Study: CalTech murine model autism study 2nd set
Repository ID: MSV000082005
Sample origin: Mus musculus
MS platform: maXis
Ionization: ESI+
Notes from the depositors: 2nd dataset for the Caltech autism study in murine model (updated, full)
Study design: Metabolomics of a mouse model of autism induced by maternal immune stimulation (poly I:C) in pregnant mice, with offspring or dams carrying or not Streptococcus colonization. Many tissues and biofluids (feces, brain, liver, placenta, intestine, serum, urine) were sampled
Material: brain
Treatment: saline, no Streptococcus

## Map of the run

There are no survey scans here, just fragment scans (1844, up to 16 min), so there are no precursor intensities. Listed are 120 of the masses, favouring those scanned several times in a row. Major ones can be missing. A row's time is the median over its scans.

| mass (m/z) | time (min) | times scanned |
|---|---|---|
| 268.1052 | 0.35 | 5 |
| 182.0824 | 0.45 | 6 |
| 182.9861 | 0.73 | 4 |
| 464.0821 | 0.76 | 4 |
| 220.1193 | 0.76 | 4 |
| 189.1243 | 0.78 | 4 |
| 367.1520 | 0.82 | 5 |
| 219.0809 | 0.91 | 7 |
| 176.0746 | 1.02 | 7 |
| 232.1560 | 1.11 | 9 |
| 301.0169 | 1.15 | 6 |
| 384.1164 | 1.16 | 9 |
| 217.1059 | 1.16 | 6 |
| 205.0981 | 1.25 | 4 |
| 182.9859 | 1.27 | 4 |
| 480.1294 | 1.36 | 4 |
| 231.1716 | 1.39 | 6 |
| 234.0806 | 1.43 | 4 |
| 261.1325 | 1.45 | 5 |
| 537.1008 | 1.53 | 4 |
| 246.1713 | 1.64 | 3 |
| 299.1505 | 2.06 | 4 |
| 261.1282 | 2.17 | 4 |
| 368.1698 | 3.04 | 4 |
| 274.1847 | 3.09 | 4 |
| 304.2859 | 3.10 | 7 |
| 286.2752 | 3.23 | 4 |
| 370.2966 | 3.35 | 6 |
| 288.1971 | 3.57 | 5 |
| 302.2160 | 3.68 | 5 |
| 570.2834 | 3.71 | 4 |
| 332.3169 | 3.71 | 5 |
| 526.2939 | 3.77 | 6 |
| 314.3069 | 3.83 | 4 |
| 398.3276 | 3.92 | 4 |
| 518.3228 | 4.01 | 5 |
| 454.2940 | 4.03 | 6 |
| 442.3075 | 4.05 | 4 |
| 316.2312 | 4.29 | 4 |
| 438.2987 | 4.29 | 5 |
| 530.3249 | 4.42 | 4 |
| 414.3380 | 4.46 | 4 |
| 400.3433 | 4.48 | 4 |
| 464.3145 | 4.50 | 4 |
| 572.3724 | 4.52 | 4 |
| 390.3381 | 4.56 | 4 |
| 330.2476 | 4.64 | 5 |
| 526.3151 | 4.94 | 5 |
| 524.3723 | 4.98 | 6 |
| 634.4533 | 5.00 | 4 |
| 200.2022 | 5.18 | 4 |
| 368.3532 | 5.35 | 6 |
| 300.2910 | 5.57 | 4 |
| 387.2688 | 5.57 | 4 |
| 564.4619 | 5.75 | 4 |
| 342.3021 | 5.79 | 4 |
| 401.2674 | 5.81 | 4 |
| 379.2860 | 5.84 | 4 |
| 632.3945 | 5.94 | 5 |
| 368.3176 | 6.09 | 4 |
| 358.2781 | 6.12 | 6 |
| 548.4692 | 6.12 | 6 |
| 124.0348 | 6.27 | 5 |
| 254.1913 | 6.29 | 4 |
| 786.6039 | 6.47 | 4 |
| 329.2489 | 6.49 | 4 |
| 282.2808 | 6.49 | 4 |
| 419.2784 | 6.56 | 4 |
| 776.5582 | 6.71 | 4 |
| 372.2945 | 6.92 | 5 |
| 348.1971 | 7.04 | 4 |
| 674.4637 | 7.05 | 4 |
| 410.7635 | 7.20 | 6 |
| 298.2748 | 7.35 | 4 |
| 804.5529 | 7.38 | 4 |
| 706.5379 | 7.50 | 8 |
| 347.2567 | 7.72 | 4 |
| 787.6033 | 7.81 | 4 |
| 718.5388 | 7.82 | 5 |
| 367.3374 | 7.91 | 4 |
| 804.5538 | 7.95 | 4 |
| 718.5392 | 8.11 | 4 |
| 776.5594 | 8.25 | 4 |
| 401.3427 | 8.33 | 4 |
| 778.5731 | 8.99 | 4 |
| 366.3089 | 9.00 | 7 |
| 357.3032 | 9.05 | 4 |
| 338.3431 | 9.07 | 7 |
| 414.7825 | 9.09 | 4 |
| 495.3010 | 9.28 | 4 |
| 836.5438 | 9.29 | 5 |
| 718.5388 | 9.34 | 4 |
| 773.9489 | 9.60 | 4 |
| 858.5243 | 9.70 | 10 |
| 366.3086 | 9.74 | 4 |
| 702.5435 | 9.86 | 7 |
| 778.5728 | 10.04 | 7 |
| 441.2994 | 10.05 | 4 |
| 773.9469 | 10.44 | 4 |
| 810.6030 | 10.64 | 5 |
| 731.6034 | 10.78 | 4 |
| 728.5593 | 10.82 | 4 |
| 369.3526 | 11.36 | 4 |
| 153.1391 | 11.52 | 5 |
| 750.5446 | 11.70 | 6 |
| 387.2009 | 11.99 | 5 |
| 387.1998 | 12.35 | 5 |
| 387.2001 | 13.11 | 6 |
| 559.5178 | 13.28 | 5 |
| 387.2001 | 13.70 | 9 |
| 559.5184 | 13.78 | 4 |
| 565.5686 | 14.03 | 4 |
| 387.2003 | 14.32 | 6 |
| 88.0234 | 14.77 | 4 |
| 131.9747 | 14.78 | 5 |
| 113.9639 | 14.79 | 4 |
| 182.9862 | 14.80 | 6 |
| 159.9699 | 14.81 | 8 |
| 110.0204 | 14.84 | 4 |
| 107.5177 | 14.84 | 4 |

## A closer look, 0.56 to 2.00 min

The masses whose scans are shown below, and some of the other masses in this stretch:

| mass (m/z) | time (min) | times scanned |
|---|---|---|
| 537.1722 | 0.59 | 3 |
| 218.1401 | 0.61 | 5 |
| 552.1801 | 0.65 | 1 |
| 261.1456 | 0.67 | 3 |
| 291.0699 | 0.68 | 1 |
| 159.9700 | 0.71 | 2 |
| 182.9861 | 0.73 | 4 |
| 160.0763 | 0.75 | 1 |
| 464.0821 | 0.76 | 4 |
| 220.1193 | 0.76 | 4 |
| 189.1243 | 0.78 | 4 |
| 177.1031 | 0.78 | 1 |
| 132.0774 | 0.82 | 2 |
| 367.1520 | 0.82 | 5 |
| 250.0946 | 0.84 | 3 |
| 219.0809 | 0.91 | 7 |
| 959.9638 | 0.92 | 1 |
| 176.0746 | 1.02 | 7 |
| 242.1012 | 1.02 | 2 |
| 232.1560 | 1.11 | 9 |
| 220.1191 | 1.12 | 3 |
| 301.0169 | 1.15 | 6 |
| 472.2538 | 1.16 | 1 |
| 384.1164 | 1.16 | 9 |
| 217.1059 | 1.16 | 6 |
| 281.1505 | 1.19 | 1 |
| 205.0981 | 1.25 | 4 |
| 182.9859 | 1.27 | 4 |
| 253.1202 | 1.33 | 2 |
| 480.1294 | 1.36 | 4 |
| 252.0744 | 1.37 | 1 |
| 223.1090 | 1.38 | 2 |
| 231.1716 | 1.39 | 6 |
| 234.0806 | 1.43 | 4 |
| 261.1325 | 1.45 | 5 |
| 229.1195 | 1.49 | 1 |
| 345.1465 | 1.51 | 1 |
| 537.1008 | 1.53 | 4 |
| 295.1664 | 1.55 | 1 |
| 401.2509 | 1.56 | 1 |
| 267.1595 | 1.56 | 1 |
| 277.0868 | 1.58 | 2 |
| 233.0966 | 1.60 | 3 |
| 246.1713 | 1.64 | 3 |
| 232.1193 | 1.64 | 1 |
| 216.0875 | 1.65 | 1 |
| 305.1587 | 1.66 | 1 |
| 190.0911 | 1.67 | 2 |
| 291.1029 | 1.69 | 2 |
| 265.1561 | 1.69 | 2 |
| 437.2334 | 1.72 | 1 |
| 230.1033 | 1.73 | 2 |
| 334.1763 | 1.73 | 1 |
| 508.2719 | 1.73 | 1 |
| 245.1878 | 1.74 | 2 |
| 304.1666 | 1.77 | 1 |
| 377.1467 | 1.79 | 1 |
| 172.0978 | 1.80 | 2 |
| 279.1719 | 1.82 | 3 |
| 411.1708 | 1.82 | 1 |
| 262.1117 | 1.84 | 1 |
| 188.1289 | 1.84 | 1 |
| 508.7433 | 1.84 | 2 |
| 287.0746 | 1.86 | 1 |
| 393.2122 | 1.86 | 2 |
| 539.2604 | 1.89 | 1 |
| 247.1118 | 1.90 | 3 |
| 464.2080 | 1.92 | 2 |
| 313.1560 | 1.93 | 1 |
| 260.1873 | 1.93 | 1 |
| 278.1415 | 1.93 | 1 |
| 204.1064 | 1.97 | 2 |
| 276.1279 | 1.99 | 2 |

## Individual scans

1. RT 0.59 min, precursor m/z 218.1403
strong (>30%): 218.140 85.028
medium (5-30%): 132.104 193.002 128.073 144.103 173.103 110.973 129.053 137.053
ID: Composition C10H20NO4+; not identified further. A better scan would help confirm this.

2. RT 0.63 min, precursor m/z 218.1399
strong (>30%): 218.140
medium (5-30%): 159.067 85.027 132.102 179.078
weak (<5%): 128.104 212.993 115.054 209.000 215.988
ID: Composition C10H20NO4+; not identified further.

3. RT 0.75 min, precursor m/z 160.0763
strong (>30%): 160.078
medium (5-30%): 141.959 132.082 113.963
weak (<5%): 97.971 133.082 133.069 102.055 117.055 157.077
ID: Mass differences fit CO to 132.082. Fragments with one fitting formula: 132.082 C9H10N+. Formula: undetermined. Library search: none.

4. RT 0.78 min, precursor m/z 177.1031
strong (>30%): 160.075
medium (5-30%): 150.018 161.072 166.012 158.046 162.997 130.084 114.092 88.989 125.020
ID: C10H13N2O+; most likely C10H12N2O as [M+H]+. No structure assigned. Confidence 0.76.
Peak formulas, by exact mass: m/z 160.075 C10H10NO+ loss of NH3

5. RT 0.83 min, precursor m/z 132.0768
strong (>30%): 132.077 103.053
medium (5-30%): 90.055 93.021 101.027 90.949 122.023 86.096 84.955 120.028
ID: Composition C4H10N3O2+; not identified further. A better scan would help confirm this.

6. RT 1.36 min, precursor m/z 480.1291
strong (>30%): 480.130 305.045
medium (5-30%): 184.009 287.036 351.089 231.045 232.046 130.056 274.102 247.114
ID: C17H26N3O11S+; most likely C17H25N3O11S as [M+H]+. No structure assigned. Confidence 0.90. Class: Carboxylic acids and derivatives. A better scan would help confirm this.
Peak formulas, by exact mass: m/z 184.009 C3H6NO8+; m/z 232.046 C8H10NO7+; m/z 247.114 C13H17N3S+•; m/z 274.102 C14H16N3OS+; m/z 305.045 C10H13N2O7S+ loss of C7H13NO4; m/z 351.089 C15H17N3O5S+•; m/z 480.130 C17H26N3O11S+ precursor

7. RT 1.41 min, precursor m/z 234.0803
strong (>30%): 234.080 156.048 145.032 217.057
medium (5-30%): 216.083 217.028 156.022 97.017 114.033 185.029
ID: Formula: undetermined. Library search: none.

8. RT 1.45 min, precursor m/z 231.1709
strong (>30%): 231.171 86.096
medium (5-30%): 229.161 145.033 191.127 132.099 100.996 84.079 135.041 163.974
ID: C11H23N2O3+; most likely C11H22N2O3 as [M+H]+. No structure assigned.

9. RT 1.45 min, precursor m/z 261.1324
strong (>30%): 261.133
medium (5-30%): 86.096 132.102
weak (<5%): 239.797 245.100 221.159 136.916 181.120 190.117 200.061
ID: Fragments with one fitting formula: 86.096 C5H12N+. Formula: undetermined. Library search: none.

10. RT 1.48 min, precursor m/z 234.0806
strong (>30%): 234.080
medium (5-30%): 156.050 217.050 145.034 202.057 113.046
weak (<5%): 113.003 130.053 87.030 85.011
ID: Tentative composition C9H16NO4S+. This spectrum alone may not be enough to confirm it.

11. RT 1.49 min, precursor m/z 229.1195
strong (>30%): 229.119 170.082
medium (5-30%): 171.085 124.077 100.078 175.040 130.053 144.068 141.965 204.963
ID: Composition C10H17N2O4+; not identified further. A better scan would help confirm this. Confidence 0.92.
Peak formulas, by exact mass: m/z 124.077 C7H10NO+ loss of C3H7NO3; m/z 130.053 C8H6N2+•; m/z 144.068 C9H8N2+•; m/z 170.082 C8H12NO3+ loss of C2H5NO; m/z 229.119 C10H17N2O4+ precursor

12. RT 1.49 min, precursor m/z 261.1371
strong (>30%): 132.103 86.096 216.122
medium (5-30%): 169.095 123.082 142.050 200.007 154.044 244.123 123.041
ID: Fragments with one fitting formula: 86.096 C5H12N+. Formula: undetermined. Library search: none.

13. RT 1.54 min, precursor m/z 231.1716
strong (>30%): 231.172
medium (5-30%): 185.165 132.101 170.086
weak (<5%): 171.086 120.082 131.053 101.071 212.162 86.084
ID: Composition C11H23N2O3+; not identified further. A better scan would help confirm this.

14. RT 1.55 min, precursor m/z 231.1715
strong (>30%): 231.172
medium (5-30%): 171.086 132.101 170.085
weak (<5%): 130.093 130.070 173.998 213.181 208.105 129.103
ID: Composition C11H23N2O3+; not identified further. A better scan would help confirm this.

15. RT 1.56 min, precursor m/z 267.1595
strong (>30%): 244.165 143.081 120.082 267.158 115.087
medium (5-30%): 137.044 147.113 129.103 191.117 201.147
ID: Fragments with one fitting formula: 147.113 C6H15N2O2+, 129.103 C6H13N2O+, 120.082 C8H10N+, 115.087 C5H11N2O+. Formula: undetermined. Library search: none.

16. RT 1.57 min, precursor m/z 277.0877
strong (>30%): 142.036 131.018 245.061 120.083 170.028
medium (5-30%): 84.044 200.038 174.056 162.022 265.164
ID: Mass differences fit CH4O to 245.061. Formula: undetermined. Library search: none.

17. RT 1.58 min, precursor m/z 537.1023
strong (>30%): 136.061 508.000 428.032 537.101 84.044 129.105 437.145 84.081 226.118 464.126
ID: Fragments with one fitting formula: 84.081 C5H10N+, 84.044 C4H6NO+. Formula: undetermined. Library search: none.

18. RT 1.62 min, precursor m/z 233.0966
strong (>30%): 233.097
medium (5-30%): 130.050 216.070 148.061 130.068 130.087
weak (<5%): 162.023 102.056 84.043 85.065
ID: C9H17N2O3S+; most likely C9H16N2O3S as [M+H]+. No structure assigned. A better scan would help confirm this. Confidence 0.90.
Peak formulas, by exact mass: m/z 85.065 C5H9O+ loss of C4H8N2O2S; m/z 102.056 C4H8NO2+ loss of C5H9NOS; m/z 130.050 C5H8NO3+ loss of C4H9NS; m/z 130.068 C6H12NS+ loss of C3H5NO3; m/z 130.087 C6H12NO2+ loss of C3H5NOS; m/z 162.023 C5H8NO3S+ loss of C4H9N; m/z 216.070 C9H14NO3S+ loss of NH3; m/z 233.097 C9H17N2O3S+ precursor

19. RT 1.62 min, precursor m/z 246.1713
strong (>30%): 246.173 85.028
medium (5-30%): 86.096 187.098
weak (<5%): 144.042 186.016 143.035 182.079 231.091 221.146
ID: Mass differences fit C3H9N to 187.098. Ranked ion formulas (unconfirmed): C12H24NO4+ 0.60. Top candidate: [M+H]+ of C12H23NO4. Under C12H24NO4+: assigned product ions: 86.096 C5H12N+, 85.028 C4H5O2+. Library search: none.

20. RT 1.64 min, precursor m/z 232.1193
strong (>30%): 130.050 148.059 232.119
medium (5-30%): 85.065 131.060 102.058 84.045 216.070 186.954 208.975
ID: C10H18NO5+; most likely C10H17NO5 as [M+H]+. No structure assigned.

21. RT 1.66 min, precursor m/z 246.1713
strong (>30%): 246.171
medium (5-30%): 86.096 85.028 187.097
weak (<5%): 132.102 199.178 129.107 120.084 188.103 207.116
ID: Tentative composition C12H24NO4+. Confidence 0.59.
Peak formulas, by exact mass: m/z 85.028 C4H5O2+ loss of C8H19NO2; m/z 86.096 C5H12N+ loss of C7H12O4; m/z 132.102 C6H14NO2+ loss of C6H10O2; m/z 187.097 C9H15O4+ loss of C3H9N; m/z 246.171 C12H24NO4+ precursor

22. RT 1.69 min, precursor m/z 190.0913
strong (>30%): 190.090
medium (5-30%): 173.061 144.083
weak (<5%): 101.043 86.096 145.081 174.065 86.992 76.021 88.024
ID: Composition C8H16NO2S+; not identified further. A better scan would help confirm this.

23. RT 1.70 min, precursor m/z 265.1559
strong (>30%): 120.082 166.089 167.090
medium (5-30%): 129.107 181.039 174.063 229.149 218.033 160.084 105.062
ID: Fragments with one fitting formula: 120.082 C8H10N+. Formula: undetermined. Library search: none.

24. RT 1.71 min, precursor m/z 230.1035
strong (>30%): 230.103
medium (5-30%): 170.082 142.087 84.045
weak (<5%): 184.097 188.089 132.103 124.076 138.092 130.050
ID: Tentative composition C10H16NO5+. Confidence 0.57.
Peak formulas, by exact mass: m/z 84.045 C4H6NO+ loss of C6H10O4; m/z 124.076 C7H10NO+ loss of C3H6O4; m/z 130.050 C5H8NO3+ loss of C5H8O2; m/z 138.092 C8H12NO+ loss of C2H4O4; m/z 142.087 C7H12NO2+ loss of C3H4O3; m/z 170.082 C8H12NO3+ loss of C2H4O2; m/z 184.097 C9H14NO3+ loss of CH2O2; m/z 230.103 C10H16NO5+ precursor

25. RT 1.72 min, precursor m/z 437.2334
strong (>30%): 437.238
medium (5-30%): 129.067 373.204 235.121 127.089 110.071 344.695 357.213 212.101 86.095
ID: Fragments with one fitting formula: 110.071 C5H8N3+. Formula: undetermined. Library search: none.

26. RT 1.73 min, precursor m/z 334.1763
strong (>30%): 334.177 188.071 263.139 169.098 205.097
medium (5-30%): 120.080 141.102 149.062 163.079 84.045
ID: Tentative composition C17H24N3O4+. Confidence 0.59.
Peak formulas, by exact mass: m/z 84.045 C4H6NO+; m/z 120.080 C8H10N+; m/z 141.102 C7H13N2O+ loss of C10H11NO3; m/z 169.098 C8H13N2O2+ loss of C9H11NO2; m/z 188.071 C11H10NO2+ loss of C6H14N2O2; m/z 205.097 C11H13N2O2+ loss of C6H11NO2; m/z 263.139 C14H19N2O3+ loss of C3H5NO; m/z 334.177 C17H24N3O4+ precursor

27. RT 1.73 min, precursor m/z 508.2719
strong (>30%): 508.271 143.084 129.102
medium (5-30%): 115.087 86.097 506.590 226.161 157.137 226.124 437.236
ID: Fragments with one fitting formula: 115.087 C5H11N2O+, 86.097 C5H12N+. Formula: undetermined. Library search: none.

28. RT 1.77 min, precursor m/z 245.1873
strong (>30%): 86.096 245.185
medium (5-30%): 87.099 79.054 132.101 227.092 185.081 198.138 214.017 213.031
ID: C12H25N2O3+; most likely C12H24N2O3 as [M+H]+. No structure assigned. A better scan would help confirm this. Confidence 0.86.
Peak formulas, by exact mass: m/z 79.054 C6H7+; m/z 86.096 C5H12N+ loss of C7H13NO3; m/z 132.101 C6H14NO2+ loss of C6H11NO; m/z 245.185 C12H25N2O3+ precursor
Ranked candidates for C12H24N2O3 [M+H]+: Leucylleucine, CC(C)CC(N)C(=O)NC(CC(C)C)C(=O)O, p=0.12; H-Leu-Ile-OH, CCC(C)C(NC(=O)C(N)CC(C)C)C(=O)O, p=0.09; H-Ile-Leu-OH, CCC(C)C(N)C(=O)NC(CC(C)C)C(=O)O, p=0.03; something else, p=0.76

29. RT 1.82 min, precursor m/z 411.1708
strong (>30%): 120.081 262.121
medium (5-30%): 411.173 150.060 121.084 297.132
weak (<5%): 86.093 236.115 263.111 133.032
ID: Tentative composition C18H27N4O5S+. Confidence 0.58.
Peak formulas, by exact mass: m/z 120.081 C8H10N+; m/z 262.121 C10H20N3O3S+ loss of C8H7NO2; m/z 297.132 C13H19N3O5+•; m/z 411.173 C18H27N4O5S+ precursor
Ranked candidates for C18H26N4O5S [M+H]+: CSCCC(NC(=O)C(Cc1ccccc1)NC(=O)CNC(=O)CN)C(=O)O, p=0.14; Phe-Asn-Met, CSCCC(NC(=O)C(CC(N)=O)NC(=O)C(N)Cc1ccccc1)C(=O)O, p=0.09; Asn-Phe-Met, CSCCC(NC(=O)C(Cc1ccccc1)NC(=O)C(N)CC(N)=O)C(=O)O, p=0.07; something else, p=0.70

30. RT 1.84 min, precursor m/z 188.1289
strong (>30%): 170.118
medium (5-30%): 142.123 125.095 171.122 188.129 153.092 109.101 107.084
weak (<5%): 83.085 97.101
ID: C9H18NO3+; most likely C9H17NO3 as [M+H]+. No structure assigned. Confidence 0.93.
Peak formulas, by exact mass: m/z 83.085 C6H11+ loss of C3H7NO3; m/z 97.101 C7H13+ loss of C2H5NO3; m/z 109.101 C8H13+ loss of CH5NO3; m/z 125.095 C8H13O+ loss of CH5NO2; m/z 142.123 C8H16NO+ loss of CH2O2; m/z 153.092 C9H13O2+ loss of H2O + NH3; m/z 170.118 C9H16NO2+ loss of H2O; m/z 188.129 C9H18NO3+ precursor
Ranked candidates for C9H17NO3 [M+H]+: 9-amino-9-oxononanoic acid, NC(=O)CCCCCCCC(=O)O, p=0.52; 8-amino-7-oxononanoic acid, CC(N)C(=O)CCCCCC(=O)O, p=0.07; 8-amino-2-methyl-8-oxooctanoic acid, CC(CCCCCC(N)=O)C(=O)O, p=0.05; something else, p=0.36

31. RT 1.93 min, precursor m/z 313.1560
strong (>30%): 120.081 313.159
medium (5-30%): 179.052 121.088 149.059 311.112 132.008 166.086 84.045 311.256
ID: [M+H]+ of C18H20N2O3; a weak lead is Phe-Phe, NC(Cc1ccccc1)C(=O)NC(Cc1ccccc1)C(=O)O or something close to it. Confidence 0.56. Class: Carboxylic acids and derivatives.
Peak formulas, by exact mass: m/z 84.045 C4H6NO+; m/z 120.081 C8H10N+ loss of C10H11NO3; m/z 121.088 C8H11N+•; m/z 149.059 C9H9O2+ loss of C9H12N2O; m/z 166.086 C9H12NO2+ loss of C9H9NO
Ranked candidates for C18H20N2O3 [M+H]+: Phe-Phe, NC(Cc1ccccc1)C(=O)NC(Cc1ccccc1)C(=O)O, p=0.35; Cc1ccc(NC(=O)NC(Cc2ccccc2)C(=O)O)cc1C, p=0.03; something else, p=0.62

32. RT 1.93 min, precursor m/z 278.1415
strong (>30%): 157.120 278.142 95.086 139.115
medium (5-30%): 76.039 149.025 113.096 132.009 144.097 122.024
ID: Fragments with one fitting formula: 95.086 C7H11+, 76.039 C2H6NO2+. Formula: undetermined. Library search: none.

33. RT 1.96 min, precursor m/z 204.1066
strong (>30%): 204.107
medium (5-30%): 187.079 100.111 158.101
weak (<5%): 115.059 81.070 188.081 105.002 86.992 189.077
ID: C9H18NO2S+; most likely C9H17NO2S as [M+H]+. No structure assigned. Confidence 0.96.
Peak formulas, by exact mass: m/z 81.070 C6H9+ loss of C3H9NO2S; m/z 100.111 C6H14N+ loss of C3H4O2S; m/z 187.079 C9H15O2S+ loss of NH3; m/z 204.107 C9H18NO2S+ precursor
Ranked candidates for C9H17NO2S [M+H]+: 2-pentyl-1,3-thiazolidine-4-carboxylic acid, CCCCCC1NC(C(=O)O)CS1, p=0.27; 2-pentan-2-yl-1,3-thiazolidine-4-carboxylic acid, CCCC(C)C1NC(C(=O)O)CS1, p=0.12; CC(C)CCC1NC(C(=O)O)CS1 (in silico), p=0.04; CCC(C)CC1NC(C(=O)O)CS1 (in silico), p=0.03; something else, p=0.54

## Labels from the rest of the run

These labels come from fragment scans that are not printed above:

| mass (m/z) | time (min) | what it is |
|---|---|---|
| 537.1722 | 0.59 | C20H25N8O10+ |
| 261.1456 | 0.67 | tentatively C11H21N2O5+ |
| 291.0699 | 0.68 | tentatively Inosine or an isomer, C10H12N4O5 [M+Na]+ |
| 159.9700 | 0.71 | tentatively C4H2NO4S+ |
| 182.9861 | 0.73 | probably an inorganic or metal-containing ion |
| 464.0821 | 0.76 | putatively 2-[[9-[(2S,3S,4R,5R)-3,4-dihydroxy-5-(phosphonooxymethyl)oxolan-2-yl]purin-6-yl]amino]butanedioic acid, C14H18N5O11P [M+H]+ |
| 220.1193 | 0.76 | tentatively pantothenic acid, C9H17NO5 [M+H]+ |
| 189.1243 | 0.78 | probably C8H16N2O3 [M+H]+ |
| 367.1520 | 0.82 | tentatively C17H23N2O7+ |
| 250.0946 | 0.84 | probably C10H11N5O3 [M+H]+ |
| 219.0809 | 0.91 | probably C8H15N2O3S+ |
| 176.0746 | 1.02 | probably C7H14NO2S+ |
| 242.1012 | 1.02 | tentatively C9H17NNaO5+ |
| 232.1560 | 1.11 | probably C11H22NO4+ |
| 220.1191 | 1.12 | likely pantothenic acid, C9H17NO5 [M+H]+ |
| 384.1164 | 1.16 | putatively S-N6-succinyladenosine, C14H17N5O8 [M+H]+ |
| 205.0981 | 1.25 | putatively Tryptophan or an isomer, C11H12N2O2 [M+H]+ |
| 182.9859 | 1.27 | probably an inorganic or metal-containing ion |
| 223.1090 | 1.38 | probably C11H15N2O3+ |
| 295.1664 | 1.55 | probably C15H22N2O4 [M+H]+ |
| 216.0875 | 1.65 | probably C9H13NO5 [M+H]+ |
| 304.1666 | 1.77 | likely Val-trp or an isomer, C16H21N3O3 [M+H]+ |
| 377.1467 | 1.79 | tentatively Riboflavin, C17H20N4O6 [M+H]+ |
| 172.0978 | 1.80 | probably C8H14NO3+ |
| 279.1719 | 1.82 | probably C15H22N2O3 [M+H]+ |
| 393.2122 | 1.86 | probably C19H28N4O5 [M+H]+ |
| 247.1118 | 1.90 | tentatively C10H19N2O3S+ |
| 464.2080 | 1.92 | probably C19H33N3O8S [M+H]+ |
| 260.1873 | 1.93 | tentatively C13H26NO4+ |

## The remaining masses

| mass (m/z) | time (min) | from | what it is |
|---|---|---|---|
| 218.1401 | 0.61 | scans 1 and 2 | probably C10H20NO4+ |
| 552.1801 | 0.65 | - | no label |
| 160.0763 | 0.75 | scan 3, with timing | probably [M+H-NH3]+ of the molecule that gives 177.1031 (C10H12N2O) |
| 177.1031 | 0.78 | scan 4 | probably C10H12N2O [M+H]+ |
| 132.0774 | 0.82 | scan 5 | probably C4H10N3O2+ |
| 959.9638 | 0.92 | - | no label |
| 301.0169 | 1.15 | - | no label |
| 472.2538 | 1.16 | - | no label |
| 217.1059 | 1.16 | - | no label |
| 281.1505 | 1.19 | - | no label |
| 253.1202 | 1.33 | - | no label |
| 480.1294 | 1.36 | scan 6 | probably C17H25N3O11S [M+H]+ |
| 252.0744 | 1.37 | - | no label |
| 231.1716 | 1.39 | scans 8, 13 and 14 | probably C11H22N2O3 [M+H]+ |
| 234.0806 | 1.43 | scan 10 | tentatively C9H16NO4S+ |
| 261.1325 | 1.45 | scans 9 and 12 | no label |
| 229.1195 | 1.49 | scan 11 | probably C10H17N2O4+ |
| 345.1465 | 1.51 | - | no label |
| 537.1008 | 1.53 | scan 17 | no label |
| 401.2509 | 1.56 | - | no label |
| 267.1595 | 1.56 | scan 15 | no label |
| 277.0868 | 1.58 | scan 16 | no label |
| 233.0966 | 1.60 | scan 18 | probably C9H16N2O3S [M+H]+ |
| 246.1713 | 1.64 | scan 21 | tentatively C12H24NO4+ |
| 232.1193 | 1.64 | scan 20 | probably C10H17NO5 [M+H]+ |
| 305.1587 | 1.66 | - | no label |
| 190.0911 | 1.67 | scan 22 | probably C8H16NO2S+ |
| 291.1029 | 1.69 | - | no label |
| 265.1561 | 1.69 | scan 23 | no label |
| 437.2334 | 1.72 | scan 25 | no label |
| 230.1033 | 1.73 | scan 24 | tentatively C10H16NO5+ |
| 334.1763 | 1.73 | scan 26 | tentatively C17H24N3O4+ |
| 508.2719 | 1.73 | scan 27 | no label |
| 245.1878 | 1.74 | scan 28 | probably C12H24N2O3 [M+H]+ |
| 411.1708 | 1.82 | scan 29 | tentatively C18H27N4O5S+ |
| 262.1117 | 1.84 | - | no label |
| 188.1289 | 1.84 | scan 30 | probably C9H17NO3 [M+H]+ |
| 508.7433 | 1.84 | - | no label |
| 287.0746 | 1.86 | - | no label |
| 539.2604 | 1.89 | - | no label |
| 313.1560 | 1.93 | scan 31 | tentatively Phe-Phe or an isomer, C18H20N2O3 [M+H]+ |
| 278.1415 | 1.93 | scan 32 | no label |
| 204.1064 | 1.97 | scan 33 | probably C9H17NO2S [M+H]+ |
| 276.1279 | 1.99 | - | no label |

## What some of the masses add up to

- At 0.78 min, 2 masses probably come from one molecule, C10H12N2O: 177.1031 [M+H]+ and 160.0763 [M+H-NH3]+.